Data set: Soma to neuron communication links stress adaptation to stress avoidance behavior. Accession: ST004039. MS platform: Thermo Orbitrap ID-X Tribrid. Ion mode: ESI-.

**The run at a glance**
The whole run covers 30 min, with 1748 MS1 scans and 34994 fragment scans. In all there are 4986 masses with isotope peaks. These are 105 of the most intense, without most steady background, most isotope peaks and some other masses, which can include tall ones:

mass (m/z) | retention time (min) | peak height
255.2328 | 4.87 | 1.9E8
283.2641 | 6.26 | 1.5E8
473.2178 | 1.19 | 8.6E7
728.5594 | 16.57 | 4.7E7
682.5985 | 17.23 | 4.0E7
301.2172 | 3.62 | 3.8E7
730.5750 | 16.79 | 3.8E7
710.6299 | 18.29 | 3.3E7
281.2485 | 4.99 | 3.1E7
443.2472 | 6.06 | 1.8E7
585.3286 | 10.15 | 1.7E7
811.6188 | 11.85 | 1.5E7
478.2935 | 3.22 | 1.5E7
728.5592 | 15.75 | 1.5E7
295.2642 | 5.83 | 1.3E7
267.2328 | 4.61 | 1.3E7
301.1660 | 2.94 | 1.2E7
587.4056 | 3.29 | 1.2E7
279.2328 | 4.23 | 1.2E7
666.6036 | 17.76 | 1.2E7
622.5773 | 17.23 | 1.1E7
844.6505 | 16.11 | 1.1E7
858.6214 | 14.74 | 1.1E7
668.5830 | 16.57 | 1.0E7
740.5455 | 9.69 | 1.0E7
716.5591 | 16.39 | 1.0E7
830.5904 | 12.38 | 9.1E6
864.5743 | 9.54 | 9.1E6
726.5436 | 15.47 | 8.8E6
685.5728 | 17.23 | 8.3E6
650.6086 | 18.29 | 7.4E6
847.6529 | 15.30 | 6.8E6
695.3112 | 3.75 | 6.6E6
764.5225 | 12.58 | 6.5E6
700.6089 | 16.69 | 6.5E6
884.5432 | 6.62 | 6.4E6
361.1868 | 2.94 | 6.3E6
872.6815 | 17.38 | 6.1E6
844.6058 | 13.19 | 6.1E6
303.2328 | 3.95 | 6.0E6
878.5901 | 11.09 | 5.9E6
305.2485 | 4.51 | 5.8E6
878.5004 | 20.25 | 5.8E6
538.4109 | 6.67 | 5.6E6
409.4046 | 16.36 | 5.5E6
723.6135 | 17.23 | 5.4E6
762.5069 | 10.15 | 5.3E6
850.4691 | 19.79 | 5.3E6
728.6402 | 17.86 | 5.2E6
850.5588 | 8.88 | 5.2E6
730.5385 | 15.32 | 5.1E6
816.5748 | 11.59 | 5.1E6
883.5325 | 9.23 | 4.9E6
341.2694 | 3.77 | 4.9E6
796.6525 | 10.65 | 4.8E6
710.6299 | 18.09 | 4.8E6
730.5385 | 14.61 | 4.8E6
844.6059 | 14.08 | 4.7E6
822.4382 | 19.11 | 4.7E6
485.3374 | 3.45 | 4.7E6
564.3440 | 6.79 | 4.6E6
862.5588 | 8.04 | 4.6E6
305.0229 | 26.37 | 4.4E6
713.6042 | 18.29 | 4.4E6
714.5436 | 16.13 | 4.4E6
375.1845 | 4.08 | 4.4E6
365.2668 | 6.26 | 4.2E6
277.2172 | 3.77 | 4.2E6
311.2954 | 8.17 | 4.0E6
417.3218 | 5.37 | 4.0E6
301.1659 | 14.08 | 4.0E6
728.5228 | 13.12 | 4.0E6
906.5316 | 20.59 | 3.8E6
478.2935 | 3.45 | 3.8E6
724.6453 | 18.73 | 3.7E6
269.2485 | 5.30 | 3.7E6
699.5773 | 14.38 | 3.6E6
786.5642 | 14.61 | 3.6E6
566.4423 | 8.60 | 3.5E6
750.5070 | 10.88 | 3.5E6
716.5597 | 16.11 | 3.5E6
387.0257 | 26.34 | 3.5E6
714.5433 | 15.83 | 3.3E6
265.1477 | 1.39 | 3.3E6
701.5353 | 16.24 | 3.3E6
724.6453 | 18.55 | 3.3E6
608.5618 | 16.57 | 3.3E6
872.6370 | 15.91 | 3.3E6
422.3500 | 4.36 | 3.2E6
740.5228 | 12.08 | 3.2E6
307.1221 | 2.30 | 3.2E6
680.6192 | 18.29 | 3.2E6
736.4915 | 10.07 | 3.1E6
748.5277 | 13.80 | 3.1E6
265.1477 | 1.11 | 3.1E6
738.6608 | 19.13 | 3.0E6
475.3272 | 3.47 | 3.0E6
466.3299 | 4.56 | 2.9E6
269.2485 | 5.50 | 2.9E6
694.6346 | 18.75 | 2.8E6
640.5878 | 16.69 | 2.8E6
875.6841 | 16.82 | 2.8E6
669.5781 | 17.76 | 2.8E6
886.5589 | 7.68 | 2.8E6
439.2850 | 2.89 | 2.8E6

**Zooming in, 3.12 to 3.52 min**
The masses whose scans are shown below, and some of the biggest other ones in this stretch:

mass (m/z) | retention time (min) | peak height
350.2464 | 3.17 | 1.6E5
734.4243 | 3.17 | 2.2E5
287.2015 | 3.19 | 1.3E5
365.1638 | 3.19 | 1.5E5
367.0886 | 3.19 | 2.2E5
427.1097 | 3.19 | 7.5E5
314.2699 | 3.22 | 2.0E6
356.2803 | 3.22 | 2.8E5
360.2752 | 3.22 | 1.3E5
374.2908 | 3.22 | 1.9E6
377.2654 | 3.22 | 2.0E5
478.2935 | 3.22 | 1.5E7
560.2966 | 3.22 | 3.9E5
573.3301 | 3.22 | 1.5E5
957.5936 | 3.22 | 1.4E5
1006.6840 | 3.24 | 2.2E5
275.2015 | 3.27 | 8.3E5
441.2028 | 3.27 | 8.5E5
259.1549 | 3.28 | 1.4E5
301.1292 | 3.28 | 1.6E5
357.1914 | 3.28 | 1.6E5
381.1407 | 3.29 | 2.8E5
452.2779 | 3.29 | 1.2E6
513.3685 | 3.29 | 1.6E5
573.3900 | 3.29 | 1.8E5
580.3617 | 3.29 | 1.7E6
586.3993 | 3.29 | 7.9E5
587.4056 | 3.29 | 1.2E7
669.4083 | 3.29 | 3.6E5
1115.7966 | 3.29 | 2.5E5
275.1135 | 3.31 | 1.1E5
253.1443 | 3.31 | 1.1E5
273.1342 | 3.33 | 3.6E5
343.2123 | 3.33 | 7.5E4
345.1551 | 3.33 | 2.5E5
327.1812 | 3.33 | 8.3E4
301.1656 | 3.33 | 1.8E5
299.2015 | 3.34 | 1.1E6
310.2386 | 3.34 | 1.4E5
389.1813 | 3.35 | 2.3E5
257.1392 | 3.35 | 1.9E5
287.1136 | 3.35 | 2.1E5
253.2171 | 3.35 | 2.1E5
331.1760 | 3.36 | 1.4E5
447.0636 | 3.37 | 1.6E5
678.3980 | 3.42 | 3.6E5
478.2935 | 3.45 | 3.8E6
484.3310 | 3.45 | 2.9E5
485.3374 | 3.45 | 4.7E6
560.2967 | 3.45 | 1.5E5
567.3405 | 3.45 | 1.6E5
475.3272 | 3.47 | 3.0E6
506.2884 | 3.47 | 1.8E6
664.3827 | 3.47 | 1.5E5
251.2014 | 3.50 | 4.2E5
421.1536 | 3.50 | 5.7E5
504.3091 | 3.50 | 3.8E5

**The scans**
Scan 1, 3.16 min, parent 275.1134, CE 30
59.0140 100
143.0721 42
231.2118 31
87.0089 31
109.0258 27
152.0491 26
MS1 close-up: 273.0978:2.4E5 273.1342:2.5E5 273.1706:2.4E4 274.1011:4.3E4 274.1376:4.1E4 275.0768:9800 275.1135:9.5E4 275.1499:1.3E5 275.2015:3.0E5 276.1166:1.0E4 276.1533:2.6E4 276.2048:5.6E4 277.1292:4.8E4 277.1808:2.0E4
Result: Best ion formula, uncertain: C12H19O7-. Confidence 0.57. The spectrum may be mixed.
Peak formulas, by exact mass:
59.0140: C2H3O2-
87.0089: C3H3O3-
143.0721: C7H11O3-

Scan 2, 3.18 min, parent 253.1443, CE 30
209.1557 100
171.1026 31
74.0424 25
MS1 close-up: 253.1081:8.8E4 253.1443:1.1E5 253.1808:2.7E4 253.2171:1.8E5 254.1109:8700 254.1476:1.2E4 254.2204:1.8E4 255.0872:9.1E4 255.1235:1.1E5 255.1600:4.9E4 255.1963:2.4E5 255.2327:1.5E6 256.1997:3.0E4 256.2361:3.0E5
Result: Likely formula C14H22O4 ([M-H]-, ion C14H21O4-). Confidence 0.75. The spectrum may be mixed.
Peak formulas, by exact mass:
171.1026: C9H15O3-
209.1557: C13H21O2-
Possible structures for C14H22O4 [M-H]- (probability):
0.26 C=C1C(=O)OC(CCCCCCCC)C1C(=O)O
0.04 4-methyl-2-octyl-5-oxo-2H-furan-3-carboxylic acid, CCCCCCCCC1OC(=O)C(C)=C1C(=O)O
0.70 other

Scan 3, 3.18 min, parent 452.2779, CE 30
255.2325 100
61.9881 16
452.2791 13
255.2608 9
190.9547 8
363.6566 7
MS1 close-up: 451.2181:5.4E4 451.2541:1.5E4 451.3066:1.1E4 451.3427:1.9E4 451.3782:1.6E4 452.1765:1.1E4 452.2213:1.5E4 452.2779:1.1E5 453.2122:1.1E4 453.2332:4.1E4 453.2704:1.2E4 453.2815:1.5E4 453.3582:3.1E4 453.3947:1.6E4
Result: Best ion formula, uncertain: C21H43NO7P-. Confidence 0.71. Class: Glycerophospholipids.
Peak formulas, by exact mass:
255.2325: C16H31O2-
452.2791: C21H43NO7P- precursor

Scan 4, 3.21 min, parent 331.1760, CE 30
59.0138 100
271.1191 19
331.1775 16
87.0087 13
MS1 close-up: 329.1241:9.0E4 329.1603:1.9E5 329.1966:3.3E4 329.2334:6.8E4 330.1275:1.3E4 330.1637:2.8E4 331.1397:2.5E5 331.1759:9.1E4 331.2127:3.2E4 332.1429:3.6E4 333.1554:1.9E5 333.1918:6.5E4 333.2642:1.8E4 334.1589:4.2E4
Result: Composition C16H27O7-; not identified further. Confidence 0.98.
Peak formulas, by exact mass:
59.0138: C2H3O2-
87.0087: C3H3O3-
271.1191: C13H19O6-
331.1775: C16H27O7- precursor

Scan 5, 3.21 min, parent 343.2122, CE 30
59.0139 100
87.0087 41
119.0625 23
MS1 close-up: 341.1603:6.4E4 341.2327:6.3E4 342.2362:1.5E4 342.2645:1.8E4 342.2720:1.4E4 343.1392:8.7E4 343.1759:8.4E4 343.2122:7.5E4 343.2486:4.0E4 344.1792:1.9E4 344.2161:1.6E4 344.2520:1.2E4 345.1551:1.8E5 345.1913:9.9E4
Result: Composition C18H31O6-; not identified further. Confidence 0.93.
Peak formulas, by exact mass:
59.0139: C2H3O2-
87.0087: C3H3O3-

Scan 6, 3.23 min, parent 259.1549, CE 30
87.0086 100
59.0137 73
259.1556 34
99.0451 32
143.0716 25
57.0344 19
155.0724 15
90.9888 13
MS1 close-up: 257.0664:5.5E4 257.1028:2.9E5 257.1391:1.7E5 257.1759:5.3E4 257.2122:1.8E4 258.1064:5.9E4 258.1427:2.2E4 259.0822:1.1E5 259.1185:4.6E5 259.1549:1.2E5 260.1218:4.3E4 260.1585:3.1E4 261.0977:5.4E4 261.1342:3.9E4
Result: Composition C13H23O5-; not identified further. Confidence 1.00.
Peak formulas, by exact mass:
57.0344: C3H5O-
59.0137: C2H3O2-
87.0086: C3H3O3-
99.0451: C5H7O2-
143.0716: C7H11O3-
259.1556: C13H23O5- precursor

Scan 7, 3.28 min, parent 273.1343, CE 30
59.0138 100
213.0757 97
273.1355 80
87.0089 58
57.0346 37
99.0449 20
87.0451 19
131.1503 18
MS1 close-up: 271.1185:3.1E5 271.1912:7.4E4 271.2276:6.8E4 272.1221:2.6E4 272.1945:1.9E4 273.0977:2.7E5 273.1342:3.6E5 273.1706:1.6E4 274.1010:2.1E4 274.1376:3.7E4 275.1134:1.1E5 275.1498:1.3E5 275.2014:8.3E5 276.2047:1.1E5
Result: Composition C13H21O6-; not identified further. Confidence 1.00.
Peak formulas, by exact mass:
57.0346: C3H5O-
59.0138: C2H3O2-
87.0089: C3H3O3-
87.0451: C4H7O2-
99.0449: C5H7O2-
273.1355: C13H21O6- precursor

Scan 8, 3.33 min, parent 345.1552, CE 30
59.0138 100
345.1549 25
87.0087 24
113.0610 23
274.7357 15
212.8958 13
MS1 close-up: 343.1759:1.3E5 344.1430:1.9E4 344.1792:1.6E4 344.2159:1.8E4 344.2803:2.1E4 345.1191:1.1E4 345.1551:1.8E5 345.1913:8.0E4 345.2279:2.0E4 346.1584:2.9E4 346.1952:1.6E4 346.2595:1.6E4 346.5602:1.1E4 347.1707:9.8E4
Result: Best ion formula, uncertain: C16H25O8-. Confidence 0.90.
Peak formulas, by exact mass:
59.0138: C2H3O2-
87.0087: C3H3O3-
113.0610: C6H9O2-
345.1549: C16H25O8- precursor

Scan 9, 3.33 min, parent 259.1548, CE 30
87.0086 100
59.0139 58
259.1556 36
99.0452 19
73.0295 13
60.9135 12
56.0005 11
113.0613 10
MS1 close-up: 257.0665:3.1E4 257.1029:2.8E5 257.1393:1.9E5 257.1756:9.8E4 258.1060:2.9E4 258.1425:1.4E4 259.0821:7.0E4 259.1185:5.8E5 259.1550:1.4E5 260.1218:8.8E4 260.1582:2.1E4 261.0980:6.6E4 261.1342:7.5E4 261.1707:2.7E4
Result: Composition C13H23O5-; not identified further. Confidence 1.00.
Peak formulas, by exact mass:
59.0139: C2H3O2-
73.0295: C3H5O2-
87.0086: C3H3O3-
99.0452: C5H7O2-
113.0613: C6H9O2-
259.1556: C13H23O5- precursor

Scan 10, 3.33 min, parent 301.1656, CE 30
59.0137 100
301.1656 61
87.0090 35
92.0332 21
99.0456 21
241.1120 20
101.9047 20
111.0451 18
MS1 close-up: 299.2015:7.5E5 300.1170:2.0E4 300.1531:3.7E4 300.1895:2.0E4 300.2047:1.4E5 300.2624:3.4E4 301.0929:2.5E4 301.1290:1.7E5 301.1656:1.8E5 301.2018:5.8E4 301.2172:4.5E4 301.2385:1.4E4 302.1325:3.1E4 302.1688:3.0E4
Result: Composition C15H25O6-; not identified further. Confidence 0.99.
Peak formulas, by exact mass:
59.0137: C2H3O2-
87.0090: C3H3O3-
99.0456: C5H7O2-
111.0451: C6H7O2-
301.1656: C15H25O6- precursor

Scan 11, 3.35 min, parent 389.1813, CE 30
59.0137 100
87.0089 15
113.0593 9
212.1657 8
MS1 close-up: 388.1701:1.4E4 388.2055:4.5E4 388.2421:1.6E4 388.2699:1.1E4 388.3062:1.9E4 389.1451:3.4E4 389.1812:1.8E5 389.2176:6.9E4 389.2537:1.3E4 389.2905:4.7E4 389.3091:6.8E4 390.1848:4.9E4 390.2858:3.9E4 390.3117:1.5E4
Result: Composition C18H29O9-; not identified further. Confidence 0.98.
Peak formulas, by exact mass:
59.0137: C2H3O2-
87.0089: C3H3O3-

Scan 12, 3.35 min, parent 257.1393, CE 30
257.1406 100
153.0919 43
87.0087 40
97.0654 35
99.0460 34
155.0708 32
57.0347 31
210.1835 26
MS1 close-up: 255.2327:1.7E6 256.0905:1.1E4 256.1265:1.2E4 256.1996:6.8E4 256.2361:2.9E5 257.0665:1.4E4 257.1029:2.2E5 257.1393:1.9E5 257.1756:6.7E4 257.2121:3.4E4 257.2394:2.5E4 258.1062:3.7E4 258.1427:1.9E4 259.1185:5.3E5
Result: Composition C13H21O5-; not identified further. Confidence 0.95.
Peak formulas, by exact mass:
57.0347: C3H5O-
87.0087: C3H3O3-
97.0654: C6H9O-
99.0460: C5H7O2-
153.0919: C9H13O2-
155.0708: C8H11O3-
257.1406: C13H21O5- precursor

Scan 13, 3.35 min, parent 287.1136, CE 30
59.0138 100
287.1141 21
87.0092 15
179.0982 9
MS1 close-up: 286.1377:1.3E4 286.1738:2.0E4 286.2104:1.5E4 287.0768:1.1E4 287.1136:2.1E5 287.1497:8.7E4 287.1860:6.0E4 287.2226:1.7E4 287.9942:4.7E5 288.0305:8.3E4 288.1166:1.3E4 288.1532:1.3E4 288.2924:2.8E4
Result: Composition C13H19O7-; not identified further. Confidence 0.96.
Peak formulas, by exact mass:
59.0138: C2H3O2-
87.0092: C3H3O3-
287.1141: C13H19O7- precursor

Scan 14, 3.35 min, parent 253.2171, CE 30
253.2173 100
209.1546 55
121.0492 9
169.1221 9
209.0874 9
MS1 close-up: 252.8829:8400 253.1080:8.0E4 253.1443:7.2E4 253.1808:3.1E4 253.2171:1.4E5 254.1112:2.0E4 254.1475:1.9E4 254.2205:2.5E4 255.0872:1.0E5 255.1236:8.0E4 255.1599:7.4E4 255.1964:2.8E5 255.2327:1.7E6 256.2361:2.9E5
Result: Composition C16H29O2-; not identified further. May be an in-source fragment. Confidence 1.00.
Peak formulas, by exact mass:
209.1546: C13H21O2-
253.2173: C16H29O2- precursor

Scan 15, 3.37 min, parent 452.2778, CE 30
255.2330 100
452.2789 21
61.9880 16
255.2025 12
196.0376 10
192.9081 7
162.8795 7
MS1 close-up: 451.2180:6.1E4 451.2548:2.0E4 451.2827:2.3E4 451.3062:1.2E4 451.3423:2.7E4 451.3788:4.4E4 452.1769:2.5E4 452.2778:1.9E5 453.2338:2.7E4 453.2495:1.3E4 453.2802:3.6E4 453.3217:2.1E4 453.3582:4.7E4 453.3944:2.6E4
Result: LPE 16:0, C21H44NO7P, [M-H]-; lysophosphatidylethanolamine by its class-specific fragments.
Peak formulas, by exact mass:
196.0376: C5H11NO5P-
255.2330: C16H31O2-
452.2789: C21H43NO7P- precursor

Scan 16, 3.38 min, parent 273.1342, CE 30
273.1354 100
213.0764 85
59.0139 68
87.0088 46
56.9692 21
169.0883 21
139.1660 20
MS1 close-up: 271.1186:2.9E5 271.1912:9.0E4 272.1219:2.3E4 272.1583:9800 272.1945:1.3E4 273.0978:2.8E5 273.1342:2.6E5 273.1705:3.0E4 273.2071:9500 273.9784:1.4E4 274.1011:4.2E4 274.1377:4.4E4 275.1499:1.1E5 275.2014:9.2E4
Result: Composition C13H21O6-; not identified further. Confidence 1.00.
Peak formulas, by exact mass:
59.0139: C2H3O2-
87.0088: C3H3O3-
213.0764: C10H13O5-
273.1354: C13H21O6- precursor

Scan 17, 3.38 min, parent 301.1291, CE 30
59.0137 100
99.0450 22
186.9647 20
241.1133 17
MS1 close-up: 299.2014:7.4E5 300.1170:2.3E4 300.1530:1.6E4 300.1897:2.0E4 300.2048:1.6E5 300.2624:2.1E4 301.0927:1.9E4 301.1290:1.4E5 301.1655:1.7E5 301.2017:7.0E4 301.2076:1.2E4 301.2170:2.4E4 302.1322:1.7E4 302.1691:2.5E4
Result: Composition C14H21O7-; not identified further. Confidence 0.93.
Peak formulas, by exact mass:
59.0137: C2H3O2-
99.0450: C5H7O2-

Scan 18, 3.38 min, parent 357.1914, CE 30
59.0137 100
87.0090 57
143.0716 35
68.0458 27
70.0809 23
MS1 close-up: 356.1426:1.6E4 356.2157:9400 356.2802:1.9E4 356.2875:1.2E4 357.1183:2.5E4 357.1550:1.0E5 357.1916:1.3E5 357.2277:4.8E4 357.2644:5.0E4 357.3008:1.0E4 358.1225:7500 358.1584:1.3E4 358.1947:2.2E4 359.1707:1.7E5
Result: Composition C18H29O7-; not identified further. Confidence 0.98.
Peak formulas, by exact mass:
59.0137: C2H3O2-
87.0090: C3H3O3-
143.0716: C7H11O3-

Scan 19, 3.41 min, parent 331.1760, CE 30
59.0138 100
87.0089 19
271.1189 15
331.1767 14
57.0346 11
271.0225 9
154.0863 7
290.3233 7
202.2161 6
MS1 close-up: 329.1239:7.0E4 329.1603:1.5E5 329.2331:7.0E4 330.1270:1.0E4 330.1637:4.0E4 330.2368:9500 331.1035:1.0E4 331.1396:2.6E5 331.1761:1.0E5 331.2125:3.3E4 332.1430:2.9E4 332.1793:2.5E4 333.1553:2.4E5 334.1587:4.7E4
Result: Composition C16H27O7-; not identified further. Confidence 0.98.
Peak formulas, by exact mass:
57.0346: C3H5O-
59.0138: C2H3O2-
87.0089: C3H3O3-
271.1189: C13H19O6-
331.1767: C16H27O7- precursor

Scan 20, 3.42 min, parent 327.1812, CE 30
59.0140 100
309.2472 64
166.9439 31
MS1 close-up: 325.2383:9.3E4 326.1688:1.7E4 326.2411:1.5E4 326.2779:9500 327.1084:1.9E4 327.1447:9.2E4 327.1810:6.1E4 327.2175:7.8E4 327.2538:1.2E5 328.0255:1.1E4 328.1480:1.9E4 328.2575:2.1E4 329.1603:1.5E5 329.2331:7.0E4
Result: Best ion formula, uncertain: C17H27O6-. This scan alone may not settle the call. Confidence 0.81. The spectrum may be mixed.
Peak formulas, by exact mass:
59.0140: C2H3O2-

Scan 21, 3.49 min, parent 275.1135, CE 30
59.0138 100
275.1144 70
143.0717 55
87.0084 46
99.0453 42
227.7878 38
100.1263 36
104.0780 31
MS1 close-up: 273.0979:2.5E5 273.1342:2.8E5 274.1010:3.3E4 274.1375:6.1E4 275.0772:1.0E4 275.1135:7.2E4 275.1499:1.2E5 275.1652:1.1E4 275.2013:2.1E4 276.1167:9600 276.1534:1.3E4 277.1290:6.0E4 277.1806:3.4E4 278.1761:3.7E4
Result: Best ion formula, uncertain: C12H19O7-. This scan alone may not settle the call. Confidence 0.89. The spectrum may be mixed.
Peak formulas, by exact mass:
59.0138: C2H3O2-
87.0084: C3H3O3-
99.0453: C5H7O2-
143.0717: C7H11O3-
275.1144: C12H19O7- precursor

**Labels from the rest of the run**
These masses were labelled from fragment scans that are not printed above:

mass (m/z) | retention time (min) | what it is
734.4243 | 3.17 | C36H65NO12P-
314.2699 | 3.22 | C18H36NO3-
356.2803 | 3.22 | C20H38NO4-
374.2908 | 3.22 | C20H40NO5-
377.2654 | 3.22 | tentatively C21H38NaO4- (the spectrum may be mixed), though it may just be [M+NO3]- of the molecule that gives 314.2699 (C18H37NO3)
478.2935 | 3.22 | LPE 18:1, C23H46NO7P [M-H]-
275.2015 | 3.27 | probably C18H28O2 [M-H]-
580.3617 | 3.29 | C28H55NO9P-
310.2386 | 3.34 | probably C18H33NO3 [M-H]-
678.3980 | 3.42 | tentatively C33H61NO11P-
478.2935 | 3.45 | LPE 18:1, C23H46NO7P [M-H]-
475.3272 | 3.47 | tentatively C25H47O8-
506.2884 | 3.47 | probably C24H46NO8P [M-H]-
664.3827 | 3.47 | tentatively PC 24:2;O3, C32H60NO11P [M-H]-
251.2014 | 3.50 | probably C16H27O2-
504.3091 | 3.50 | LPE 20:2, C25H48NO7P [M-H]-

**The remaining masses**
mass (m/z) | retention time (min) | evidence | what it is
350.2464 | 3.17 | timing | probably [M+Cl]- of the molecule that gives 314.2699 (C18H37NO3)
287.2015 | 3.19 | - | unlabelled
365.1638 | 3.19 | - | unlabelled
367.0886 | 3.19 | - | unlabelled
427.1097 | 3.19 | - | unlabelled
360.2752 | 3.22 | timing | probably [M+HCOO]- of the molecule that gives 314.2699 (C18H37NO3)
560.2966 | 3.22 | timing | probably [M-H+CH3COONa]- of the molecule that gives 478.2935 (LPE 18:1)
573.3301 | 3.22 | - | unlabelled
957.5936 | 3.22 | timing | probably [2M-H]- of the molecule that gives 478.2935 (LPE 18:1)
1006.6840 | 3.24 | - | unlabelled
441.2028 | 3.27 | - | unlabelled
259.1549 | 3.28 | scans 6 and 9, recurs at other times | C13H23O5- (perhaps background, or a peak's tail)
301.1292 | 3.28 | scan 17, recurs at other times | C14H21O7- (perhaps background, or a peak's tail)
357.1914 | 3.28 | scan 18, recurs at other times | C18H29O7- (perhaps background, or a peak's tail)
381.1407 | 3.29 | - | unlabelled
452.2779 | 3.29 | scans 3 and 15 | LPE 16:0, C21H44NO7P [M-H]-
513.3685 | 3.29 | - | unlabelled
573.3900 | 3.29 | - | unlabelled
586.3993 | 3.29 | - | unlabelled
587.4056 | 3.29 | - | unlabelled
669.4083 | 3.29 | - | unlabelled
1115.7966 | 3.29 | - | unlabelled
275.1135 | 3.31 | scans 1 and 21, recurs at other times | tentatively C12H19O7- (the spectrum may be mixed) (perhaps background, or a peak's tail)
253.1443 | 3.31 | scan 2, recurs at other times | probably C14H22O4 [M-H]- (the spectrum may be mixed) (perhaps background, or a peak's tail)
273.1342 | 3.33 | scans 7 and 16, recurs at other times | C13H21O6- (perhaps background, or a peak's tail)
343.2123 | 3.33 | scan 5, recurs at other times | C18H31O6- (perhaps background, or a peak's tail)
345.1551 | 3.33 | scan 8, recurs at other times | tentatively C16H25O8- (perhaps background, or a peak's tail)
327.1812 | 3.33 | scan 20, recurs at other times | tentatively C17H27O6- (the spectrum may be mixed) (perhaps background, or a peak's tail)
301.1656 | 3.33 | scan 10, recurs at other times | C15H25O6- (perhaps background, or a peak's tail)
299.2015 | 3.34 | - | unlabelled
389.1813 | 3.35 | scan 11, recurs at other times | C18H29O9- (perhaps background, or a peak's tail)
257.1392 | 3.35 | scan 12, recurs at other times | C13H21O5- (perhaps background, or a peak's tail)
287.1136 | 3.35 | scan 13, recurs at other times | C13H19O7- (perhaps background, or a peak's tail)
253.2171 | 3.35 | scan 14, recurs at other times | C16H29O2- (perhaps background, or a peak's tail)
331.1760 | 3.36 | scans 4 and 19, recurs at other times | C16H27O7- (perhaps background, or a peak's tail)
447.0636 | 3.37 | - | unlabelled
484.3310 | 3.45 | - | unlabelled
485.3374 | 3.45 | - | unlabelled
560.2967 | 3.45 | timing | probably [M-H+CH3COONa]- of the molecule that gives 478.2935 (LPE 18:1)
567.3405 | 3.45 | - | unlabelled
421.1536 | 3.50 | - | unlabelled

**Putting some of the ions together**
- At 3.22 min, 3 masses probably come from one molecule, LPE 18:1 (C23H46NO7P): 478.2935 [M-H]-, 560.2966 [M-H+CH3COONa]- and 957.5936 [2M-H]-.
- At 3.22 min, 3 masses probably come from one molecule, C18H37NO3: 314.2699 [M-H]-, 360.2752 [M+HCOO]- and 350.2464 [M+Cl]-.
- At 3.45 min, 2 masses probably come from one molecule, LPE 18:1 (C23H46NO7P): 478.2935 [M-H]- and 560.2967 [M-H+CH3COONa]-.